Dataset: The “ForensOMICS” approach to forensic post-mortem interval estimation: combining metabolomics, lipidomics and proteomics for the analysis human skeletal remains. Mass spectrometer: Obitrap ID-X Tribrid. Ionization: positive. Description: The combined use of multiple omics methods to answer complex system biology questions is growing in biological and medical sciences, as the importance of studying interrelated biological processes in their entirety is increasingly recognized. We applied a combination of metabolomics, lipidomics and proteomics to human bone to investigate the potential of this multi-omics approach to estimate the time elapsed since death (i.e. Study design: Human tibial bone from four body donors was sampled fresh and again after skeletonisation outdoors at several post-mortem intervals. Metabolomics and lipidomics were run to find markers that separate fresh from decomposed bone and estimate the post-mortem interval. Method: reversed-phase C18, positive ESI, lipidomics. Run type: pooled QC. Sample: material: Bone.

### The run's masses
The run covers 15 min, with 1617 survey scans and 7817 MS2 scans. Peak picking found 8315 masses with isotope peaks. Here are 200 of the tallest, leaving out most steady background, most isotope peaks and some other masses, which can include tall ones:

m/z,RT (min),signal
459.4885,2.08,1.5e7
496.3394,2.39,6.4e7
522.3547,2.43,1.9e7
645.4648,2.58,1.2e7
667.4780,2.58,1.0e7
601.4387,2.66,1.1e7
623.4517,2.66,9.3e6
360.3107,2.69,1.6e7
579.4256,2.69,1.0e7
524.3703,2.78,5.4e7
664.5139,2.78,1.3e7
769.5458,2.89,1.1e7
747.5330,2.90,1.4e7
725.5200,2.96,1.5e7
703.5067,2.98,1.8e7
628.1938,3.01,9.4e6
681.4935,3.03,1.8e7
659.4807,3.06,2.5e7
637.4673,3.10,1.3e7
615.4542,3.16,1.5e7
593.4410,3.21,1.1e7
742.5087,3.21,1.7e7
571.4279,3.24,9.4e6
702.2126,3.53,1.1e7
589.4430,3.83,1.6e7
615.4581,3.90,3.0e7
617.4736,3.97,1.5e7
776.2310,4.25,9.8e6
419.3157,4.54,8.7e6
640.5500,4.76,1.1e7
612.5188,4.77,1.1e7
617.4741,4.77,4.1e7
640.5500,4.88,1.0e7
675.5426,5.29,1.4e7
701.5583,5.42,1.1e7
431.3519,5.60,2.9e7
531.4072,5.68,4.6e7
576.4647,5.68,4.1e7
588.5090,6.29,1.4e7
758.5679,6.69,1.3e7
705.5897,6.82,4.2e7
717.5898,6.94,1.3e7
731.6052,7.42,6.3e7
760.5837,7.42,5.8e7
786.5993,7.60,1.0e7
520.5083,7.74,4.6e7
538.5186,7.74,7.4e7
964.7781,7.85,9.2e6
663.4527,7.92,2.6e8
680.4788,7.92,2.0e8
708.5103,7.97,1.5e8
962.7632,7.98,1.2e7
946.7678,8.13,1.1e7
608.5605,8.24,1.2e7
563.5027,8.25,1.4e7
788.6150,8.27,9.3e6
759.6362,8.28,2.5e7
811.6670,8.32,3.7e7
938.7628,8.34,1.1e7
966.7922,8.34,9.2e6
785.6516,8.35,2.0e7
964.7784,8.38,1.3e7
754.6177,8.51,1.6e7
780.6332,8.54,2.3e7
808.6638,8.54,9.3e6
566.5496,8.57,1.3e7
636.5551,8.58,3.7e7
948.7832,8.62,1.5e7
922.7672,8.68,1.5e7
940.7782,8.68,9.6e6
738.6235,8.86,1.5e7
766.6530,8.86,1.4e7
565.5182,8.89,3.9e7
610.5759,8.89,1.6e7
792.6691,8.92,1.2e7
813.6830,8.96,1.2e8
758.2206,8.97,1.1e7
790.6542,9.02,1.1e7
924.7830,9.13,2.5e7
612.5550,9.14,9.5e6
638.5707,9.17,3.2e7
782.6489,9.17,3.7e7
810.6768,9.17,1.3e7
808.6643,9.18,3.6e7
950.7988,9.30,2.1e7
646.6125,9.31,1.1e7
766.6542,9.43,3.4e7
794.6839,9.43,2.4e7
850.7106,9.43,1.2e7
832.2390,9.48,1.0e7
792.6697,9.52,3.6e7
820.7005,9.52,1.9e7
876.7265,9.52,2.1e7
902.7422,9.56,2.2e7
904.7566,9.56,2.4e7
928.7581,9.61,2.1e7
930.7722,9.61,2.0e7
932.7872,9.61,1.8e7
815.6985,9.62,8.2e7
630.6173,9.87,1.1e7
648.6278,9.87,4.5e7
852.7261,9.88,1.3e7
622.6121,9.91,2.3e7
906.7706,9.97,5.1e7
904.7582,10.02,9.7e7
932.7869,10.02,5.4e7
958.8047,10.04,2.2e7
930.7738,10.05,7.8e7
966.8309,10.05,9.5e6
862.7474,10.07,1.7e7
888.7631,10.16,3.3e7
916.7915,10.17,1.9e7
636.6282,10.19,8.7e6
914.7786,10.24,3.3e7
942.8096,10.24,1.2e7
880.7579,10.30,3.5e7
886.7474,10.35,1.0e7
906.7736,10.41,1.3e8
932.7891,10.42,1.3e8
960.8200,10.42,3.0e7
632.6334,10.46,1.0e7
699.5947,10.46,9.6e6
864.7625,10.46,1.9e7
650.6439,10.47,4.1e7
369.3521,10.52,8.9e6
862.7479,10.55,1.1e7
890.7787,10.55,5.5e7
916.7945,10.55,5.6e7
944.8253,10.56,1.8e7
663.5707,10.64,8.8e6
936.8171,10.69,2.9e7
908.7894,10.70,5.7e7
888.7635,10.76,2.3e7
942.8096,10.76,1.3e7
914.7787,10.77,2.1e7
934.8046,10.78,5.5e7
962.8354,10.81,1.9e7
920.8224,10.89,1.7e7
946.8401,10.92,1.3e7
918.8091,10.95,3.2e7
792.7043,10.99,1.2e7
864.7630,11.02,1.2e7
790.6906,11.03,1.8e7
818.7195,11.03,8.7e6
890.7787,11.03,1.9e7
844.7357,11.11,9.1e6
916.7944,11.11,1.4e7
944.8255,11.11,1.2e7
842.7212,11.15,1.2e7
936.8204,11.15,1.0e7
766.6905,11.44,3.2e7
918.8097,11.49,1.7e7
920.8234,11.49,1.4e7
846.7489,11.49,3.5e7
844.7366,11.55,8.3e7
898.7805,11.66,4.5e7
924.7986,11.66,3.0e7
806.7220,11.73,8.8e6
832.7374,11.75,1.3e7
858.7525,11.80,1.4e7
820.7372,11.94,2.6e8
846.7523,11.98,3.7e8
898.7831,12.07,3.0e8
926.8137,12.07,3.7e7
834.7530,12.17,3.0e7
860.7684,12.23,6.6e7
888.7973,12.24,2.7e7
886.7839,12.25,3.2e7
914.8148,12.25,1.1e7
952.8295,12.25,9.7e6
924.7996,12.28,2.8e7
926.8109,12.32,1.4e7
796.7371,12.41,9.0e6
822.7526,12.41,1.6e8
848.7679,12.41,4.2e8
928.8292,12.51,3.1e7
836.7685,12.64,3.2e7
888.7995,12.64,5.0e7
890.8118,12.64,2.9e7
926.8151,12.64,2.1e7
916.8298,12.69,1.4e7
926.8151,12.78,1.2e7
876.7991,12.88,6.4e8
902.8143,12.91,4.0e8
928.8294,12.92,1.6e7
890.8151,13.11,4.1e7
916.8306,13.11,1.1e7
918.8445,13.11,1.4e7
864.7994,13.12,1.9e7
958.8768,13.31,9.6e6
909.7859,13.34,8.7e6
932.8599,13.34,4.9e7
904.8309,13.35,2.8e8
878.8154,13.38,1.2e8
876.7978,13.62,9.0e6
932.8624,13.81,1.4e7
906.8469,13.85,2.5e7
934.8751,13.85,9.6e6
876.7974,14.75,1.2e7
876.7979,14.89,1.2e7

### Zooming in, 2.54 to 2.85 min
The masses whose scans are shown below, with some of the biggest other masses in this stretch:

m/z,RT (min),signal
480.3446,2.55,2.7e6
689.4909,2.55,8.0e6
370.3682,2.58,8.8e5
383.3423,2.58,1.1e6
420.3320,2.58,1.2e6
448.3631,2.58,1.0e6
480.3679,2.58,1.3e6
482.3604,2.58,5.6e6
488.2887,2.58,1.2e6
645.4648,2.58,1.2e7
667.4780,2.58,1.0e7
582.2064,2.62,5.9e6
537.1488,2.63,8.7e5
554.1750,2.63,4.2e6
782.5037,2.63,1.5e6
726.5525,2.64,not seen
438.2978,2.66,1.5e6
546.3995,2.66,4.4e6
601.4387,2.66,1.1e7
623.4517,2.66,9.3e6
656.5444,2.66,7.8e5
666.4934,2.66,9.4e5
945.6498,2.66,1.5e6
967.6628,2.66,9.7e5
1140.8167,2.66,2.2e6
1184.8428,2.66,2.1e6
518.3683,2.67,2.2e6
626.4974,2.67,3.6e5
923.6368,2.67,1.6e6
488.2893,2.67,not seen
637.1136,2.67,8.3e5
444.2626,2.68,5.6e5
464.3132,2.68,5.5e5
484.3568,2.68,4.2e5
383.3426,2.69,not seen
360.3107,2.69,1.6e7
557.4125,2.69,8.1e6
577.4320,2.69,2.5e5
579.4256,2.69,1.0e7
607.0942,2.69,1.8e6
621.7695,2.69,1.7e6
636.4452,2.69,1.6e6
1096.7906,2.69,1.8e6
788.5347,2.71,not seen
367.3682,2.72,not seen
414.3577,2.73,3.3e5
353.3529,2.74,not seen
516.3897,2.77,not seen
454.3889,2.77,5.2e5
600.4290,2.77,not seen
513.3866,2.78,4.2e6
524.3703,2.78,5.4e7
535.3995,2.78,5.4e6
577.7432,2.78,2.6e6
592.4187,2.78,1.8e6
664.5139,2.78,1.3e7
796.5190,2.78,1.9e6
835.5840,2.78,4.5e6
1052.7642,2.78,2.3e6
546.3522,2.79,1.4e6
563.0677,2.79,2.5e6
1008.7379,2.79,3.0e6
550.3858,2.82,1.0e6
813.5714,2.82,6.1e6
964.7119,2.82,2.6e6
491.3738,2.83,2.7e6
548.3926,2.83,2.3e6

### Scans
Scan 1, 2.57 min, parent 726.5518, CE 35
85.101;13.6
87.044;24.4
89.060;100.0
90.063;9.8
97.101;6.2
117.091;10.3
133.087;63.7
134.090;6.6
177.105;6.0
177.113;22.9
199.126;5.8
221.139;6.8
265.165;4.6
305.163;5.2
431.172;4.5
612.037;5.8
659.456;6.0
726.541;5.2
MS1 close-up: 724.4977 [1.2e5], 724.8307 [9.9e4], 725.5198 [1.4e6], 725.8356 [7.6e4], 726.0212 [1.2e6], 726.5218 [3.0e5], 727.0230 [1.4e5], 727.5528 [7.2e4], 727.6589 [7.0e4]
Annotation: Small ions: 97.101 C7H13+, 89.060 C4H9O2+, 87.044 C4H7O2+, 85.101 C6H13+. Formula: undetermined. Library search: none.

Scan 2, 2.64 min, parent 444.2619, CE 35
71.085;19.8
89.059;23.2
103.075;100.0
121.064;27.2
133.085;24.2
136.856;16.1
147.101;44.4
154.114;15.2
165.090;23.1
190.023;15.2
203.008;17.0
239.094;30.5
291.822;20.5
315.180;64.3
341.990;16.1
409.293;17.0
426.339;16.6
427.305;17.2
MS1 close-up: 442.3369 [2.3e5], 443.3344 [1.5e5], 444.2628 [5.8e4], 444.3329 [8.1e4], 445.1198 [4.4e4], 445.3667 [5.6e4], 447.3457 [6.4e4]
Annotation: Small ions: 147.101 C7H15O3+, 133.085 C6H13O3+, 121.064 C8H9O+, 103.075 C5H11O2+, 89.059 C4H9O2+, 71.085 C5H11+. Formula: undetermined. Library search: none. The spectrum may be mixed.

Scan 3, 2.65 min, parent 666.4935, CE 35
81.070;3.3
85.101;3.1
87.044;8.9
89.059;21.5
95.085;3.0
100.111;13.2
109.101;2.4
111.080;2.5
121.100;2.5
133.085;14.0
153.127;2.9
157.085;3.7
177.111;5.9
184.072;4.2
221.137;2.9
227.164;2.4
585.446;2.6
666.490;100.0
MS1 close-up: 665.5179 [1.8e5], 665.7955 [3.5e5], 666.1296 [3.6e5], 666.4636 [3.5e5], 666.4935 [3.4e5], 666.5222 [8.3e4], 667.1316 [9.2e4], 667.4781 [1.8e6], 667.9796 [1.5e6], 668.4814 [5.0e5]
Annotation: Tentative formulas, best first: C38H68NO8+, score 0.81. Top candidate: [M+H]+ of C38H67NO8. If C38H68NO8+: peaks explained: 227.164 C13H23O3+, 157.085 C8H13O3+, 153.127 C10H17O+, 121.100 C9H13+, 111.080 C7H11O+, 109.101 C8H13+, 100.111 C6H14N+, 95.085 C7H11+, 87.044 C4H7O2+, 85.101 C6H13+, 81.070 C6H9+. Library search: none. The spectrum may be mixed.

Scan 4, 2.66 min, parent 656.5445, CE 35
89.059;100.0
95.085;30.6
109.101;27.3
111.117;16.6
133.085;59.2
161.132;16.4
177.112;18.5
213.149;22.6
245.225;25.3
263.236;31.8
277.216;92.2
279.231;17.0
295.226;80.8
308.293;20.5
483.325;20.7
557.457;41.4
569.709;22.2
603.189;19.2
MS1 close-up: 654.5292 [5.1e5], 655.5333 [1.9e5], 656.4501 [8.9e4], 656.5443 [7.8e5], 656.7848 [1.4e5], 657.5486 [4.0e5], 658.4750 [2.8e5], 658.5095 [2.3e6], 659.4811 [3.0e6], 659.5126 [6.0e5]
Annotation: Small ions: 161.132 C12H17+, 133.085 C6H13O3+, 111.117 C8H15+, 109.101 C8H13+, 95.085 C7H11+, 89.059 C4H9O2+. Formula: undetermined. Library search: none.

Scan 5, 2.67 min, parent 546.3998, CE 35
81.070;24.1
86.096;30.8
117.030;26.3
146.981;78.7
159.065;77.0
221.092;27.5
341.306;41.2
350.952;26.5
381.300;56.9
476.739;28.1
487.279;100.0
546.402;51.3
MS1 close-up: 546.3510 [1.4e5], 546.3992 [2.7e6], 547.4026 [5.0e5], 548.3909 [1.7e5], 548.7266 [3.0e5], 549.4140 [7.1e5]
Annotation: Small ions: 159.065 C7H11O4+, 86.096 C5H12N+, 81.070 C6H9+. Formula: undetermined. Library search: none.

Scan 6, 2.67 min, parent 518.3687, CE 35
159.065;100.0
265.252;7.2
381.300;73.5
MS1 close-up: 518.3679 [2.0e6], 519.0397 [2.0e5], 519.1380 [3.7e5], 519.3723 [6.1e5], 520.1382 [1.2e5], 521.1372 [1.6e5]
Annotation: C27H52NO8+; most likely C27H48O8 as [M+NH4]+. No structure assigned. (p = 1.00).
Possible structures for C27H48O8 [M+NH4]+ (probability): 2,3-diacetyloxypropyl 12-acetyloxyoctadecanoate, CCCCCCC(CCCCCCCCCCC(=O)OCC(COC(C)=O)OC(C)=O)OC(C)=O, p=0.45 | 1,3-diacetyloxypropan-2-yl 12-acetyloxyoctadecanoate, CCCCCCC(CCCCCCCCCCC(=O)OC(COC(C)=O)COC(C)=O)OC(C)=O, p=0.07 | CCCCCCCC(CCCCCCCCCC(=O)OCC(COC(C)=O)OC(C)=O)OC(C)=O, p=0.06 | 2,3-diacetyloxypropyl 9-acetyloxyoctadecanoate, CCCCCCCCCC(CCCCCCCC(=O)OCC(COC(C)=O)OC(C)=O)OC(C)=O, p=0.04 | 1,3-diacetyloxypropan-2-yl 10-acetyloxyoctadecanoate, CCCCCCCCC(CCCCCCCCC(=O)OC(COC(C)=O)COC(C)=O)OC(C)=O, p=0.03 | not listed, p=0.35
Annotated peaks: 159.065 C7H11O4+ | 265.252 C18H33O+ | 381.300 C23H41O4+ (C4H11NO4 lost)

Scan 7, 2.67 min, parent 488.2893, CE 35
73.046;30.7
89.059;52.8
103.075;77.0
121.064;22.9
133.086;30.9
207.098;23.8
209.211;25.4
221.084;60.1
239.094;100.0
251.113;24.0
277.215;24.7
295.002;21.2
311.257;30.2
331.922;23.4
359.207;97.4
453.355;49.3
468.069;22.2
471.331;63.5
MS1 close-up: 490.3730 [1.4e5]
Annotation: Small ions: 133.086 C6H13O3+, 121.064 C8H9O+, 103.075 C5H11O2+, 89.059 C4H9O2+. Formula: undetermined. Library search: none.

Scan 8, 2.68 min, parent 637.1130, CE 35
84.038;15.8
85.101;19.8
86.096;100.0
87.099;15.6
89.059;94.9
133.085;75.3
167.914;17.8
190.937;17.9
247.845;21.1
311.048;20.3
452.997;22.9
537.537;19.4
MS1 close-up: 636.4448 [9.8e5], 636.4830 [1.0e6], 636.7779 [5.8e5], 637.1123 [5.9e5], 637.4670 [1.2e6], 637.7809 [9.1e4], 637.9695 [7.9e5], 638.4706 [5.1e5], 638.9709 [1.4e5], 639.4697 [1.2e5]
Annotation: Small ions: 133.085 C6H13O3+, 89.059 C4H9O2+, 86.096 C5H12N+, 85.101 C6H13+. Formula: undetermined. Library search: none. The spectrum may be mixed.

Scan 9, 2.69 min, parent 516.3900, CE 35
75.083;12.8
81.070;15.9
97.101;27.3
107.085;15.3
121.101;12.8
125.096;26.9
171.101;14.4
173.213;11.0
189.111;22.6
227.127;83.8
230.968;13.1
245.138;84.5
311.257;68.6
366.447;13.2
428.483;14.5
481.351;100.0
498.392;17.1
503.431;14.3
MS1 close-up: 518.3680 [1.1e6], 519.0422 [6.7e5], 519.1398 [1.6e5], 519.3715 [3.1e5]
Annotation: Best ion formula, uncertain: C28H54NO7+.
Annotated peaks: 81.070 C6H9+ | 97.101 C7H13+ | 107.085 C8H11+ | 121.101 C9H13+ | 125.096 C8H13O+ | 171.101 C9H15O3+ | 189.111 C9H17O4+ | 227.127 C12H19O4+ | 245.138 C12H21O5+ | 311.257 C19H35O3+ | 481.351 C28H49O6+ (H2O + NH3 lost)

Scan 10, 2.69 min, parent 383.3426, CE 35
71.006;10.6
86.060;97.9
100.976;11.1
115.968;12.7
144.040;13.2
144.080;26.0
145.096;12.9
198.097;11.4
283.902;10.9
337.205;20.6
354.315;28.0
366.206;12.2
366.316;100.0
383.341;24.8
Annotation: Best ion formula, uncertain: C26H43N2+. This scan alone may not settle the call. Much of the strong signal is not assigned to this ion.

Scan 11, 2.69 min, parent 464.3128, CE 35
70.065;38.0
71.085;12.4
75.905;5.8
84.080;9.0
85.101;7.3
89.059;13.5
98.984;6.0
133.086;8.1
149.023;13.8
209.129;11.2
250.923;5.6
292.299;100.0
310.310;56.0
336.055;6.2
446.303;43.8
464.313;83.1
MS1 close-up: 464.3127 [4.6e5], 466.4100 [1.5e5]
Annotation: Ion formula C23H47NO6P+; adduct and structure open. (p = 0.99). Likely class: Glycerophospholipids.
Annotated peaks: 70.065 C4H8N+ | 71.085 C5H11+ | 84.080 C5H10N+ | 85.101 C6H13+ | 98.984 H4O4P+ | 149.023 C8H5O3+ | 209.129 C9H22O3P+ | 292.299 C20H38N+ (C3H9O6P lost) | 310.310 C20H40NO+ (C3H7O5P lost) | 446.303 C23H45NO5P+ (H2O lost) | 464.313 C23H47NO6P+ (precursor)

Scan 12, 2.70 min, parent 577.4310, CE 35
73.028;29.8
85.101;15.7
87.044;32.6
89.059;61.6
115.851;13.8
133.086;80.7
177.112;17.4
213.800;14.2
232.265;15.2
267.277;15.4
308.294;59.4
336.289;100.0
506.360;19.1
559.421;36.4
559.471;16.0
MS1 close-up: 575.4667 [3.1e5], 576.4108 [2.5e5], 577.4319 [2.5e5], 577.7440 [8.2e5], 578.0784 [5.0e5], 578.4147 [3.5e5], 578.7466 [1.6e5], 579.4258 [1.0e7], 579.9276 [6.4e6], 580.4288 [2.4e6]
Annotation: Losses from the precursor: H2O to 559.421. Small ions: 133.086 C6H13O3+, 89.059 C4H9O2+, 87.044 C4H7O2+, 85.101 C6H13+, 73.028 C3H5O2+. Formula: undetermined. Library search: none. The spectrum may be mixed.

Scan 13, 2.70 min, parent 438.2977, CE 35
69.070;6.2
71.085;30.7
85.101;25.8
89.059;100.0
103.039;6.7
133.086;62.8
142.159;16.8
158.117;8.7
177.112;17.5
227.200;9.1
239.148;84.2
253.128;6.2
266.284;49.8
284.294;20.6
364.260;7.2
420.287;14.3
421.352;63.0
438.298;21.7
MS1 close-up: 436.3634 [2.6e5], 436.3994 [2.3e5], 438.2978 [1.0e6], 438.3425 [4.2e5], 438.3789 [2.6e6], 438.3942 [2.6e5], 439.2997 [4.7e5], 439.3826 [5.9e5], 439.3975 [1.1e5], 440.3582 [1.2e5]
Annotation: Best ion formula, uncertain: C21H45NO6P+. (p = 0.53) The spectrum may be mixed.
Annotated peaks: 69.070 C5H9+ | 71.085 C5H11+ | 85.101 C6H13+ | 103.039 C4H7O3+ | 142.159 C9H20N+ | 158.117 C8H16NO2+ | 227.200 C14H27O2+ | 266.284 C18H36N+ (C3H9O6P lost) | 284.294 C18H38NO+ (C3H7O5P lost) | 364.260 C18H39NO4P+ (C3H6O2 lost) | 420.287 C21H43NO5P+ (H2O lost) | 438.298 C21H45NO6P+ (precursor)

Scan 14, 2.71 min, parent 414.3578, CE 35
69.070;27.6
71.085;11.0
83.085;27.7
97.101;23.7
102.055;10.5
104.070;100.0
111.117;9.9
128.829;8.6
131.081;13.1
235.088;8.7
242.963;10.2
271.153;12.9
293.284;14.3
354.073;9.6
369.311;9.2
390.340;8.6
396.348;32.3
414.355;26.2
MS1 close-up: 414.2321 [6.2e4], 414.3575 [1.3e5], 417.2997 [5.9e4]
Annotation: Ion formula C24H48NO4+; adduct and structure open. (p = 1.00). Likely class: Carboxylic acids and derivatives.
Annotated peaks: 69.070 C5H9+ | 71.085 C5H11+ | 83.085 C6H11+ | 97.101 C7H13+ | 102.055 C4H8NO2+ | 104.070 C4H10NO2+ | 111.117 C8H15+ | 293.284 C20H37O+ (C4H11NO3 lost) | 396.348 C24H46NO3+ (H2O lost) | 414.355 C24H48NO4+ (precursor)

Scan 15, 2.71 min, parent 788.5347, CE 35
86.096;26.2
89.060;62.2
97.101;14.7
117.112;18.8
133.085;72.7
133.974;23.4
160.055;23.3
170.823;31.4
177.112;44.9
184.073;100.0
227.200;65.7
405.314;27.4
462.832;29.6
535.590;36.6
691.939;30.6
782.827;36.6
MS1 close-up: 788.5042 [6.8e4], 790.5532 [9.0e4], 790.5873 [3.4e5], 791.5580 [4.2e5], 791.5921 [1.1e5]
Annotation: Small ions: 133.085 C6H13O3+, 97.101 C7H13+, 89.060 C4H9O2+, 86.096 C5H12N+. Formula: undetermined. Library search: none.

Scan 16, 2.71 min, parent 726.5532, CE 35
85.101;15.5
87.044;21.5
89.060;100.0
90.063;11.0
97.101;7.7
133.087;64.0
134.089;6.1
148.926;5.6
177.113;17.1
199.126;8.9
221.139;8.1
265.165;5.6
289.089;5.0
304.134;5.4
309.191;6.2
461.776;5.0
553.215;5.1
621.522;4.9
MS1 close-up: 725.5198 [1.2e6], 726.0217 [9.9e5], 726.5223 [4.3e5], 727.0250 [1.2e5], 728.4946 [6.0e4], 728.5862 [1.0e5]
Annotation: Small ions: 97.101 C7H13+, 89.060 C4H9O2+, 87.044 C4H7O2+, 85.101 C6H13+. Formula: undetermined. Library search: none.

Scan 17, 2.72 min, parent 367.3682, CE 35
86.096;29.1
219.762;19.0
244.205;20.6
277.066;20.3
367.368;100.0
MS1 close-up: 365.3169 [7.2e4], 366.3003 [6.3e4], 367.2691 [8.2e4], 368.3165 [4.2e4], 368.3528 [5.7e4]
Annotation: Best ion formula, uncertain: C23H47N2O+.

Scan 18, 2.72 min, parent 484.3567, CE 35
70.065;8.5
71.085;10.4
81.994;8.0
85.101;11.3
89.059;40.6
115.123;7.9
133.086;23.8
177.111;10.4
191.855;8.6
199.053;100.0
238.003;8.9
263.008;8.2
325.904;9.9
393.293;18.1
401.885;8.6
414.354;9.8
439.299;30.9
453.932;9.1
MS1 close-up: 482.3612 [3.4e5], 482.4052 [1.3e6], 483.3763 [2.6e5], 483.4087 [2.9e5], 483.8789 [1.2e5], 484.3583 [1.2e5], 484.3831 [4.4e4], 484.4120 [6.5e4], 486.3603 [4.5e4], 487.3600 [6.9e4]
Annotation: Losses from the precursor: C2H7N to 439.299. Small ions: 133.086 C6H13O3+, 89.059 C4H9O2+, 85.101 C6H13+, 71.085 C5H11+, 70.065 C4H8N+. Formula: undetermined. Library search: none. The spectrum may be mixed.

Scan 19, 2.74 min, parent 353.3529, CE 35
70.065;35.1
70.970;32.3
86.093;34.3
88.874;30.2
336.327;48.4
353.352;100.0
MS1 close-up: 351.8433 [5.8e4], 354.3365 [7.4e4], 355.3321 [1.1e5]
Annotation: Best ion formula, uncertain: C22H45N2O+. This scan alone may not settle the call.

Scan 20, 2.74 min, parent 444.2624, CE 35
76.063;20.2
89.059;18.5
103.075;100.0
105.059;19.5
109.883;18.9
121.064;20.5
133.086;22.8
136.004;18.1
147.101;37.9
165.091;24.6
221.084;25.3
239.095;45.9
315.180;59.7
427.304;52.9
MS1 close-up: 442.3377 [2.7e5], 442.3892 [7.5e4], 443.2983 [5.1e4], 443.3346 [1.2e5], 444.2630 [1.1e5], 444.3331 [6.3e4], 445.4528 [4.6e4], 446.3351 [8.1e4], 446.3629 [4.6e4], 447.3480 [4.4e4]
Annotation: Small ions: 165.091 C10H13O2+, 147.101 C7H15O3+, 133.086 C6H13O3+, 121.064 C8H9O+, 103.075 C5H11O2+, 89.059 C4H9O2+. Formula: undetermined. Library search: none.

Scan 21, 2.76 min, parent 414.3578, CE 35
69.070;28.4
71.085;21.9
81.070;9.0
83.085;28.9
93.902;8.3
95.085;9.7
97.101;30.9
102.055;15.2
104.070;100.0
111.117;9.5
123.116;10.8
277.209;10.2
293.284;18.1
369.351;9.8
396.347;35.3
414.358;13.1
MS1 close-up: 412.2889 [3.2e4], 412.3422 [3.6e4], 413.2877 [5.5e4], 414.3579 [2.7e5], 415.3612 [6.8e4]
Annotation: Ion formula C24H48NO4+; adduct and structure open. (p = 1.00). Likely class: Carboxylic acids and derivatives.
Annotated peaks: 69.070 C5H9+ | 71.085 C5H11+ | 81.070 C6H9+ | 83.085 C6H11+ | 95.085 C7H11+ | 97.101 C7H13+ | 102.055 C4H8NO2+ | 104.070 C4H10NO2+ | 111.117 C8H15+ | 123.116 C9H15+ | 293.284 C20H37O+ (C4H11NO3 lost) | 396.347 C24H46NO3+ (H2O lost) | 414.358 C24H48NO4+ (precursor)

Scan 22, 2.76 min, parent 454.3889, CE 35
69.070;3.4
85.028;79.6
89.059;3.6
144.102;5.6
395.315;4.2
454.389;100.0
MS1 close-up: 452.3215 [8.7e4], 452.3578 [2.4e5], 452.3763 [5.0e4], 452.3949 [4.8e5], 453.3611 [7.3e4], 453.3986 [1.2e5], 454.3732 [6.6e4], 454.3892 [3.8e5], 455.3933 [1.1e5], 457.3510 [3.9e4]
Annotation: CAR 20:1, C27H51NO4, [M+H]+; acylcarnitine by its class-specific fragments.
Annotated peaks: 69.070 C5H9+ | 85.028 C4H5O2+ | 144.102 C7H14NO2+ | 395.315 C24H43O4+ (C3H9N lost) | 454.389 C27H52NO4+ (precursor)

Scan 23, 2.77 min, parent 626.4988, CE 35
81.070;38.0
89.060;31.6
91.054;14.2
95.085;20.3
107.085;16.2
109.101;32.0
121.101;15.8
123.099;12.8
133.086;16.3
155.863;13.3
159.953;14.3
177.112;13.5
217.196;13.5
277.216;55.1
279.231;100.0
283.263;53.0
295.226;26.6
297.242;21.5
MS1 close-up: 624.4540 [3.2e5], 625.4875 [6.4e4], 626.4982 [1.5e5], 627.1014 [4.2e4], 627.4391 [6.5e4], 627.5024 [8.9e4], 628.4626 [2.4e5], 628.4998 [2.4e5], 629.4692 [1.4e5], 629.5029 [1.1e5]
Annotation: Small ions: 133.086 C6H13O3+, 121.101 C9H13+, 109.101 C8H13+, 107.085 C8H11+, 95.085 C7H11+, 91.054 C7H7+, 89.060 C4H9O2+, 81.070 C6H9+. Formula: undetermined. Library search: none.

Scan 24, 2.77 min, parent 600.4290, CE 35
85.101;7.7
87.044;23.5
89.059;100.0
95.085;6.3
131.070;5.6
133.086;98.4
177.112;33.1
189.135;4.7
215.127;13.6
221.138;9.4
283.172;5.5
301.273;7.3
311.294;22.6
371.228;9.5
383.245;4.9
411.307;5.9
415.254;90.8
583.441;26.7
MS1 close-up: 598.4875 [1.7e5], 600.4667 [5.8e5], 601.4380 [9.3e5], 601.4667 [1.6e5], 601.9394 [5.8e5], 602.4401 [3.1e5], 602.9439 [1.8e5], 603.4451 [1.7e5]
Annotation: C29H62NO11+; most likely C29H58O11 as [M+NH4]+. No structure assigned. (p = 0.94).
Possible structures for C29H58O11 [M+NH4]+ (probability): CCCCCCCCCCCOCCOCCOCCOCCOCCOCCOCCOCCOCC(=O)O (in silico), p=0.15 | CCCCCCCCCCC(=O)OCCOCCOCCOCCOCCOCCOCCOCCOCCO (in silico), p=0.04 | not listed, p=0.81
Annotated peaks: 85.101 C6H13+ | 87.044 C4H7O2+ | 89.059 C4H9O2+ | 95.085 C7H11+ | 131.070 C6H11O3+ | 133.086 C6H13O3+ | 177.112 C8H17O4+ | 215.127 C11H19O4+ | 221.138 C10H21O5+ | 301.273 C18H37O3+ | 311.294 C20H39O2+ | 415.254 C18H39O10+ (C11H23NO lost)

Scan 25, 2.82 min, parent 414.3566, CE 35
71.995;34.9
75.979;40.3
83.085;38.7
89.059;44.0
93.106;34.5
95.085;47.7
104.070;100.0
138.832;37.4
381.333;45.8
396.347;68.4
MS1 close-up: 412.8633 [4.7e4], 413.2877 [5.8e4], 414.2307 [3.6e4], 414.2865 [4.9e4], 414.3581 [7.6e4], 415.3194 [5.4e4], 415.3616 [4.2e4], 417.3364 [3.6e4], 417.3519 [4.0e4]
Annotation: Ion formula C24H48NO4+; adduct and structure open. (p = 0.96).
Annotated peaks: 83.085 C6H11+ | 95.085 C7H11+ | 104.070 C4H10NO2+ | 396.347 C24H46NO3+ (H2O lost)

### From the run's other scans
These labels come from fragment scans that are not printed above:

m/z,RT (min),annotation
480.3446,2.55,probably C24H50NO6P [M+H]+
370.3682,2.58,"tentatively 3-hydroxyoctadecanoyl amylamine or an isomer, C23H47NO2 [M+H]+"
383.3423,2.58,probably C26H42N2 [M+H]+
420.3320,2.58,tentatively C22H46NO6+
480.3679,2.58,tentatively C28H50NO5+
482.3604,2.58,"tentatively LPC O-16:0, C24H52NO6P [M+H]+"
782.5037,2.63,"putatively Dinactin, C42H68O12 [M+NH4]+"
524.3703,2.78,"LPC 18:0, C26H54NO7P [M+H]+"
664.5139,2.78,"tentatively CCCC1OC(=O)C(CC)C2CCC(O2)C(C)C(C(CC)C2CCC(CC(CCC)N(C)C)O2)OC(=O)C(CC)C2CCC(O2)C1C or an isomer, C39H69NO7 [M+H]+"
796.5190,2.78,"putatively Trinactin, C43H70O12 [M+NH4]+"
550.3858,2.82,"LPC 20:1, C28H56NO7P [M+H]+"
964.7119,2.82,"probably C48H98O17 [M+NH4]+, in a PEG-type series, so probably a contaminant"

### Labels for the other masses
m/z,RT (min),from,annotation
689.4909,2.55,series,"probably an ethoxylated polymer, in a series 44.026 Da apart in neutral mass"
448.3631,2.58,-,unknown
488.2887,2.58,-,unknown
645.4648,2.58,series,"probably an ethoxylated polymer, in a series 44.026 Da apart in neutral mass"
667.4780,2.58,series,"probably an ethoxylated polymer, in a series 44.026 Da apart in neutral mass"
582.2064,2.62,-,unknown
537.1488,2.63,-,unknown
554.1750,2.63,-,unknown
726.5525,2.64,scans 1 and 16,unknown
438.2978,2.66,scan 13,tentatively C21H45NO6P+ (the spectrum may be mixed)
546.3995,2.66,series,"probably an ethoxylated polymer, in a series 44.026 Da apart in neutral mass"
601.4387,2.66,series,"probably an ethoxylated polymer, in a series 44.026 Da apart in neutral mass"
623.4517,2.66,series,"probably an ethoxylated polymer, in a series 44.026 Da apart in neutral mass"
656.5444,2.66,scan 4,unknown
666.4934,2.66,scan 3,unknown
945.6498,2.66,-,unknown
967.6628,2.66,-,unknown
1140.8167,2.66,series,"probably an ethoxylated polymer, in a series 44.026 Da apart in neutral mass"
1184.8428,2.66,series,"probably an ethoxylated polymer, in a series 44.026 Da apart in neutral mass"
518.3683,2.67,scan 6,probably C27H48O8 [M+NH4]+
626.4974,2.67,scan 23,unknown
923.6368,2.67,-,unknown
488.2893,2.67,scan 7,unknown
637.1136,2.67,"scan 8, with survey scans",probably an isotope peak of 636.4452
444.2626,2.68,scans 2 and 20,unknown
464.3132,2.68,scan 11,C23H47NO6P+
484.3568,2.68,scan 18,unknown
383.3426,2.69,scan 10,"tentatively C26H43N2+ (the spectrum may be mixed) (not in the survey scan, so doubtful)"
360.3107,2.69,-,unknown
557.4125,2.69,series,"probably an ethoxylated polymer, in a series 44.026 Da apart in neutral mass"
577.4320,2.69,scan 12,unknown
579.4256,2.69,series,"probably an ethoxylated polymer, in a series 44.026 Da apart in neutral mass"
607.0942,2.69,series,"probably an ethoxylated polymer, in a series 44.026 Da apart in neutral mass"
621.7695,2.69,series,"probably an ethoxylated polymer, in a series 44.026 Da apart in neutral mass"
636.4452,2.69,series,"probably an ethoxylated polymer, in a series 44.026 Da apart in neutral mass"
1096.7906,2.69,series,"probably an ethoxylated polymer, in a series 44.026 Da apart in neutral mass"
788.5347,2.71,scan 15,unknown
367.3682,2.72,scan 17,"tentatively C23H47N2O+ (not in the survey scan, so doubtful)"
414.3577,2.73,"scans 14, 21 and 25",C24H48NO4+
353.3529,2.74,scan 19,"tentatively C22H45N2O+ (not in the survey scan, so doubtful)"
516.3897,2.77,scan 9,"tentatively C28H54NO7+ (not in the survey scan, so doubtful)"
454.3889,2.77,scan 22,"CAR 20:1, C27H51NO4 [M+H]+"
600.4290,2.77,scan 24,"probably C29H58O11 [M+NH4]+ (not in the survey scan, so doubtful)"
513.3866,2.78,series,"probably an ethoxylated polymer, in a series 44.026 Da apart in neutral mass"
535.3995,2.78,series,"probably an ethoxylated polymer, in a series 44.026 Da apart in neutral mass"
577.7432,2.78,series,"probably an ethoxylated polymer, in a series 44.026 Da apart in neutral mass"
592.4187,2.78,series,"probably an ethoxylated polymer, in a series 44.026 Da apart in neutral mass"
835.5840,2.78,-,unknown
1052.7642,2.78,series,"probably an ethoxylated polymer, in a series 44.026 Da apart in neutral mass"
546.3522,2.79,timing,probably [M+Na]+ of the molecule that gives 524.3703 (LPC 18:0)
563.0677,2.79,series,"probably an ethoxylated polymer, in a series 44.026 Da apart in neutral mass"
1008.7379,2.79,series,"probably an ethoxylated polymer, in a series 44.026 Da apart in neutral mass"
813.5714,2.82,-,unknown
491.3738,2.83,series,"probably an ethoxylated polymer, in a series 44.026 Da apart in neutral mass"
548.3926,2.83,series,"probably an ethoxylated polymer, in a series 44.026 Da apart in neutral mass"

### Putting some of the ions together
- At 2.78 min, 2 masses probably come from one molecule, LPC 18:0 (C26H54NO7P): 524.3703 [M+H]+ and 546.3522 [M+Na]+.